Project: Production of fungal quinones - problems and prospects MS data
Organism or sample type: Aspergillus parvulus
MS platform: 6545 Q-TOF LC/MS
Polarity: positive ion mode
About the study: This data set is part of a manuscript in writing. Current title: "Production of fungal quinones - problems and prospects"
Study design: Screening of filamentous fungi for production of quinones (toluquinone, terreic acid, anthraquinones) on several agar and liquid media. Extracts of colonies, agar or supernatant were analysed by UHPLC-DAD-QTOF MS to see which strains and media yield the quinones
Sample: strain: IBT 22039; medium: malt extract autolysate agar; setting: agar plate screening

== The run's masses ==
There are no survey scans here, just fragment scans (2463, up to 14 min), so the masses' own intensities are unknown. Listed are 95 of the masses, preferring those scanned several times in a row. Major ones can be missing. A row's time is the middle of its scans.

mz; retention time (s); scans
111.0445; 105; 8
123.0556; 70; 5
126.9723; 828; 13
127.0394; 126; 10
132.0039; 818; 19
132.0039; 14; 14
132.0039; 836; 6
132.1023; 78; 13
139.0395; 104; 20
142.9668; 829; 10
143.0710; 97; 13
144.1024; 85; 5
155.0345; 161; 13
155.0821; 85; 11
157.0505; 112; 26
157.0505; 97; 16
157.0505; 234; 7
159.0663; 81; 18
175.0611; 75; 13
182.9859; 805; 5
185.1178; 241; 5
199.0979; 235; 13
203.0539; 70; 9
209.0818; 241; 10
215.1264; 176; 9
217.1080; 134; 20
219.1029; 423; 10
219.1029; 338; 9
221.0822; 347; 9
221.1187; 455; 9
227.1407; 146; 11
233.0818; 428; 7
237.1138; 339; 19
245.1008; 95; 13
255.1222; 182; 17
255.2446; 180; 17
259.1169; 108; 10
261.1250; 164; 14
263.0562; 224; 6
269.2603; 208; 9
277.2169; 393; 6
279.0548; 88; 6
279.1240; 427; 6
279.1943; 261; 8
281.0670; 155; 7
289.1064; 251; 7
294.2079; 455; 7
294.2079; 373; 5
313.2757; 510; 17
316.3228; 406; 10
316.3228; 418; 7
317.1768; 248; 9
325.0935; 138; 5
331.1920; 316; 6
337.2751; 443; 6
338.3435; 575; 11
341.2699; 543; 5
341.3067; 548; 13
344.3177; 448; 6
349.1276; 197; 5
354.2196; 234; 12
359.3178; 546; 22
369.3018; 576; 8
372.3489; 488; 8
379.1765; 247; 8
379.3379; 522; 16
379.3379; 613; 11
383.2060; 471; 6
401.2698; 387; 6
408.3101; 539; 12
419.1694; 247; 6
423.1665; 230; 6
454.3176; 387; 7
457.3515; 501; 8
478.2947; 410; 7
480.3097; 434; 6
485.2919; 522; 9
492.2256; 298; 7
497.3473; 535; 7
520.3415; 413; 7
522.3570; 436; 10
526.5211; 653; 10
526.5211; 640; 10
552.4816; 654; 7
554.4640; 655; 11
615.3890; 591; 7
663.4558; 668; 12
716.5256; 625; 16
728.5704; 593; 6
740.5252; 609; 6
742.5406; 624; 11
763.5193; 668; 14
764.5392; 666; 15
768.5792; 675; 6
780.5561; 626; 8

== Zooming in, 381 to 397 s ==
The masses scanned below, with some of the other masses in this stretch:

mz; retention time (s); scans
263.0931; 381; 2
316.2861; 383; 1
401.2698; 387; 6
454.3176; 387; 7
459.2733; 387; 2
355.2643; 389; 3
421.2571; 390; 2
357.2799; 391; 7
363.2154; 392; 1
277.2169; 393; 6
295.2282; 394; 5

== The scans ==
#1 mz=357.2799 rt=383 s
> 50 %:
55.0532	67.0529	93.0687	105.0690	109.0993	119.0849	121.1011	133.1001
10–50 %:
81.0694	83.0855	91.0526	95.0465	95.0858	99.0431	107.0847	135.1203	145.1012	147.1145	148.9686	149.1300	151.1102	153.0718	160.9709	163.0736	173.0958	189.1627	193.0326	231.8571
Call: Composition C24H37O2+; not identified further.
Fragment ions: 189.1627 C14H21+; 173.0958 C12H13O+; 163.0736 C10H11O2+; 151.1102 C10H15O+; 145.1012 C11H13+; 133.1001 C10H13+; 121.1011 C9H13+; 119.0849 C9H11+; 107.0847 C8H11+; 105.0690 C8H9+; 99.0431 C5H7O2+; 95.0858 C7H11+; 93.0687 C7H9+; 91.0526 C7H7+; 83.0855 C6H11+; 81.0694 C6H9+; 67.0529 C5H7+; 55.0532 C4H7+

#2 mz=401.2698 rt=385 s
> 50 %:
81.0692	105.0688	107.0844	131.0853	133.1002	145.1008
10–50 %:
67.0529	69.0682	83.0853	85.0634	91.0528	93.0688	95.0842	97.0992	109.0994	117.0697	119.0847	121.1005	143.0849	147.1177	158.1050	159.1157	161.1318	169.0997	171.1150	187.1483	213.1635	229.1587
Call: Ion formula probably C25H37O4+.
Fragment ions: 213.1635 C16H21+; 171.1150 C13H15+; 169.0997 C13H13+; 161.1318 C12H17+; 159.1157 C12H15+; 145.1008 C11H13+; 143.0849 C11H11+; 133.1002 C10H13+; 131.0853 C10H11+; 121.1005 C9H13+; 119.0847 C9H11+; 117.0697 C9H9+; 107.0844 C8H11+; 105.0688 C8H9+; 95.0842 C7H11+; 93.0688 C7H9+; 91.0528 C7H7+; 85.0634 C5H9O+; 83.0853 C6H11+; 81.0692 C6H9+; 67.0529 C5H7+

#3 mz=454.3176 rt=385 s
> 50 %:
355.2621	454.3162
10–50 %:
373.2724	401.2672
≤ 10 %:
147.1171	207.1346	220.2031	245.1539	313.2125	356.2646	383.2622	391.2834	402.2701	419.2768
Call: Ion C25H44NO6+, likely [M+NH4]+ of C25H40O6; structure open. Likely class: Steroids and steroid derivatives.
Fragment ions: 454.3162 precursor; 419.2768 C25H39O5+ (loss of H2O + NH3); 401.2672 C25H37O4+ (loss of 2 H2O + NH3); 373.2724 C24H37O3+; 355.2621 C24H35O2+

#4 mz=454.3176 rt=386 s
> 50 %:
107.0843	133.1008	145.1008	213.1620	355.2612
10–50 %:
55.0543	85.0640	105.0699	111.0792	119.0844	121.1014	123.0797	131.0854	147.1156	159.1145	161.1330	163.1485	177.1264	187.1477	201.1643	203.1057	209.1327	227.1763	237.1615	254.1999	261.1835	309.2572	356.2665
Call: Ion formula probably C25H44NO6+.
Fragment ions: 355.2612 C24H35O2+; 309.2572 C23H33+; 261.1835 C17H25O2+; 237.1615 C18H21+; 213.1620 C16H21+; 203.1057 C13H15O2+; 187.1477 C14H19+; 177.1264 C12H17O+; 147.1156 C11H15+; 145.1008 C11H13+; 133.1008 C10H13+; 131.0854 C10H11+; 123.0797 C8H11O+; 121.1014 C9H13+; 119.0844 C9H11+; 111.0792 C7H11O+; 107.0843 C8H11+; 105.0699 C8H9+; 85.0640 C5H9O+; 55.0543 C4H7+

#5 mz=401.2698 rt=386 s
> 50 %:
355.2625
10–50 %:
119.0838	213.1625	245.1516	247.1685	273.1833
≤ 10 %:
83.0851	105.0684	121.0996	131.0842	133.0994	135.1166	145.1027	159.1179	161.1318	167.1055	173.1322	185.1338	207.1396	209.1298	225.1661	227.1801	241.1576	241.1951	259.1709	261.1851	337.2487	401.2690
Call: Composition C25H37O4+; not identified further. Likely class: Steroids and steroid derivatives.
Fragment ions: 401.2690 precursor; 355.2625 C24H35O2+ (loss of CH2O2); 337.2487 C24H33O+ (loss of CH2O2 + H2O); 273.1833 C18H25O2+; 247.1685 C16H23O2+; 245.1516 C16H21O2+; 213.1625 C16H21+; 167.1055 C10H15O2+; 161.1318 C12H17+; 135.1166 C10H15+; 133.0994 C10H13+; 131.0842 C10H11+; 121.0996 C9H13+; 119.0838 C9H11+; 105.0684 C8H9+; 83.0851 C6H11+

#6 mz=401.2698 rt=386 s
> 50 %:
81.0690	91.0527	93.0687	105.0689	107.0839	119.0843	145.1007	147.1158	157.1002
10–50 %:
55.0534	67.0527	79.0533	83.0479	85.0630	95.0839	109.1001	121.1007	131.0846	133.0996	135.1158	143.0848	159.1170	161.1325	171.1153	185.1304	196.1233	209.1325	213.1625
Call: Composition C25H37O4+; not identified further.
Fragment ions: 213.1625 C16H21+; 196.1233 C15H16+•; 185.1304 C14H17+; 171.1153 C13H15+; 157.1002 C12H13+; 147.1158 C11H15+; 145.1007 C11H13+; 143.0848 C11H11+; 135.1158 C10H15+; 133.0996 C10H13+; 131.0846 C10H11+; 121.1007 C9H13+; 119.0843 C9H11+; 109.1001 C8H13+; 107.0839 C8H11+; 105.0689 C8H9+; 95.0839 C7H11+; 93.0687 C7H9+; 91.0527 C7H7+; 83.0479 C5H7O+; 81.0690 C6H9+; 79.0533 C6H7+; 55.0534 C4H7+

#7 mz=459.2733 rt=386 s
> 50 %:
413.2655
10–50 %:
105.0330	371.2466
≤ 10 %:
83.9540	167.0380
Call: Appears at about the same time as scan 3, and the two masses fit one molecule, C25H40O6, as [M+NH4]+ there and [M+Na]+ here. So this ion is probably C25H40NaO6+.
Fragment ions: 413.2655 C24H38NaO4+ (loss of CH2O2); 105.0330 C7H5O+

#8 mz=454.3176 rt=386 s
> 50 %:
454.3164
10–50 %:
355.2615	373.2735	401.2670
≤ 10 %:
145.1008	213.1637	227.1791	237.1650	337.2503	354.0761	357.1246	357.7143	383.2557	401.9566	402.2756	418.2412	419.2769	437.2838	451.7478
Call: Mass differences fit H2O + NH3 to 419.2769. Low-mass fragments fit 145.1008 C11H13+.

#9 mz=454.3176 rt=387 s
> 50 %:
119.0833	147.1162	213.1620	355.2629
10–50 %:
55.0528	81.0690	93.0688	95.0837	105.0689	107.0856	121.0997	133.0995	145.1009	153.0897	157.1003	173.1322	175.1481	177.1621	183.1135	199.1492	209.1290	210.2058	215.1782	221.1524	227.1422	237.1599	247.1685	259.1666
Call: Ion C25H44NO6+, likely [M+NH4]+ of C25H40O6; structure open.
Fragment ions: 247.1685 C16H23O2+; 227.1422 C16H19O+; 221.1524 C14H21O2+; 215.1782 C16H23+; 213.1620 C16H21+; 177.1621 C13H21+; 173.1322 C13H17+; 157.1003 C12H13+; 153.0897 C9H13O2+; 147.1162 C11H15+; 145.1009 C11H13+; 133.0995 C10H13+; 121.0997 C9H13+; 107.0856 C8H11+; 105.0689 C8H9+; 93.0688 C7H9+; 81.0690 C6H9+

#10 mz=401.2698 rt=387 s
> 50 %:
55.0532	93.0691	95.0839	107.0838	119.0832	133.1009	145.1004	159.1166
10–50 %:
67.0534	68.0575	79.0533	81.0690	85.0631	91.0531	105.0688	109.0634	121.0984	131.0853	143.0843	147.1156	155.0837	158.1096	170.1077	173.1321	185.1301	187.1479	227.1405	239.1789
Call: Composition C25H37O4+; not identified further.
Fragment ions: 239.1789 C18H23+; 227.1405 C16H19O+; 187.1479 C14H19+; 173.1321 C13H17+; 170.1077 C13H14+•; 159.1166 C12H15+; 155.0837 C12H11+; 147.1156 C11H15+; 145.1004 C11H13+; 143.0843 C11H11+; 133.1009 C10H13+; 131.0853 C10H11+; 109.0634 C7H9O+; 105.0688 C8H9+; 95.0839 C7H11+; 93.0691 C7H9+; 91.0531 C7H7+; 81.0690 C6H9+; 79.0533 C6H7+; 67.0534 C5H7+; 55.0532 C4H7+

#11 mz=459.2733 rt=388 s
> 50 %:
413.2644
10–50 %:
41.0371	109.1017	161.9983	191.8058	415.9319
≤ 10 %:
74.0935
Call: Appears at about the same time as scan 3, and together they fit one molecule, C25H40O6, as [M+NH4]+ there and [M+Na]+ here. That would make the ion C25H40NaO6+.

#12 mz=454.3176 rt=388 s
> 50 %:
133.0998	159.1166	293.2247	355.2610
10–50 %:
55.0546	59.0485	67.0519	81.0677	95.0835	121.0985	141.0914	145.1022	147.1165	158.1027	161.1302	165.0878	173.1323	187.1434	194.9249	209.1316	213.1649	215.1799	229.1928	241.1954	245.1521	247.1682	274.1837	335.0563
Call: Ion formula probably C25H44NO6+.
Fragment ions: 355.2610 C24H35O2+; 293.2247 C22H29+; 247.1682 C16H23O2+; 245.1521 C16H21O2+; 229.1928 C17H25+; 209.1316 C16H17+; 173.1323 C13H17+; 159.1166 C12H15+; 147.1165 C11H15+; 133.0998 C10H13+; 59.0485 C3H7O+; 55.0546 C4H7+

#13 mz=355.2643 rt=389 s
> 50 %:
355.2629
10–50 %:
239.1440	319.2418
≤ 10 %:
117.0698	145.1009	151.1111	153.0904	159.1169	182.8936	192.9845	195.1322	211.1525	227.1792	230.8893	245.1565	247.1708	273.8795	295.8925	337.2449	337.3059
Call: Ion formula probably C24H35O2+. A better scan would help confirm this.

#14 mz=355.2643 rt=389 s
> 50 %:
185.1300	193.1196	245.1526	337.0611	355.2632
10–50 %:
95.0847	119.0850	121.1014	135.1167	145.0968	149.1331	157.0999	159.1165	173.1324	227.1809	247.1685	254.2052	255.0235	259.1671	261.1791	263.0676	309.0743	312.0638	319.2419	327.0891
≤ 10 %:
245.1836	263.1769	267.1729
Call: Composition C24H35O2+; not identified further.

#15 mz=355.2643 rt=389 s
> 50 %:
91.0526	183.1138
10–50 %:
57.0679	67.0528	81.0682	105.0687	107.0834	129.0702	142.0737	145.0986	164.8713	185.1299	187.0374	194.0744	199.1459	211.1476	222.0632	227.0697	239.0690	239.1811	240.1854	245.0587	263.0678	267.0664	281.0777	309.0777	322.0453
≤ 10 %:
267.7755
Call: Ion formula probably C24H35O2+. A better scan would help confirm this. Much of the strong signal is not assigned to this ion.

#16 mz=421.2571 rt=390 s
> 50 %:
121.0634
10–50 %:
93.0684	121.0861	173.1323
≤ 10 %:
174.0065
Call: Low-mass fragments fit 173.1323 C13H17+, 93.0684 C7H9+.

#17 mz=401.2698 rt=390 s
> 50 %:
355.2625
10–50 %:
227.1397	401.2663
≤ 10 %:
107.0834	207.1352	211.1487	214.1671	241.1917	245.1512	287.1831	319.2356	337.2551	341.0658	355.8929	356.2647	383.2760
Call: Ion formula probably C25H37O4+. A better scan would help confirm this.
Fragment ions: 401.2663 precursor; 355.2625 C24H35O2+ (loss of CH2O2); 245.1512 C16H21O2+

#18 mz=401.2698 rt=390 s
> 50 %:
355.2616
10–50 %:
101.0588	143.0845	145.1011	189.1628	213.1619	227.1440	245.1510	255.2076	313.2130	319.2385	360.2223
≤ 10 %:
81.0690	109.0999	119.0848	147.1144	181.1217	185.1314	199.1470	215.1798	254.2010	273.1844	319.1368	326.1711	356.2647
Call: Ion formula probably C25H37O4+.
Fragment ions: 355.2616 C24H35O2+ (loss of CH2O2); 319.2385 C24H31+; 313.2130 C21H29O2+ (loss of C4H8O2); 245.1510 C16H21O2+; 213.1619 C16H21+; 199.1470 C15H19+; 189.1628 C14H21+; 185.1314 C14H17+; 181.1217 C11H17O2+; 145.1011 C11H13+; 143.0845 C11H11+; 119.0848 C9H11+; 109.0999 C8H13+; 101.0588 C5H9O2+; 81.0690 C6H9+

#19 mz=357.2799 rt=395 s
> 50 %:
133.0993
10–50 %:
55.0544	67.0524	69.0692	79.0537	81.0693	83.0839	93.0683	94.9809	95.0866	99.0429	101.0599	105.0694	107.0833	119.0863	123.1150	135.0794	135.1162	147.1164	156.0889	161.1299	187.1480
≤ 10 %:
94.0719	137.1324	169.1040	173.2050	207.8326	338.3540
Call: Composition C24H37O2+; not identified further.

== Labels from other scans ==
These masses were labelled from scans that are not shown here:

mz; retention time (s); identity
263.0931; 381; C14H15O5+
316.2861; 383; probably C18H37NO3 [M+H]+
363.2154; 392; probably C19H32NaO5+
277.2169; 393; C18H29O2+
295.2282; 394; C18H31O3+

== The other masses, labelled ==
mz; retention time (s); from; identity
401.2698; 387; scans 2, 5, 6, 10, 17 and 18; tentatively C25H37O4+
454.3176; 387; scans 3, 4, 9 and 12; probably C25H40O6 [M+NH4]+
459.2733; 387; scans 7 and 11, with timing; probably [M+Na]+ of the molecule that gives 454.3176 (C25H40O6)
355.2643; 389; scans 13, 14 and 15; tentatively C24H35O2+
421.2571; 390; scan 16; unlabelled
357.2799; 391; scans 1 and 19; C24H37O2+

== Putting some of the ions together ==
- At 387 s, 2 masses probably come from one molecule, C25H40O6: 454.3176 [M+NH4]+ and 459.2733 [M+Na]+.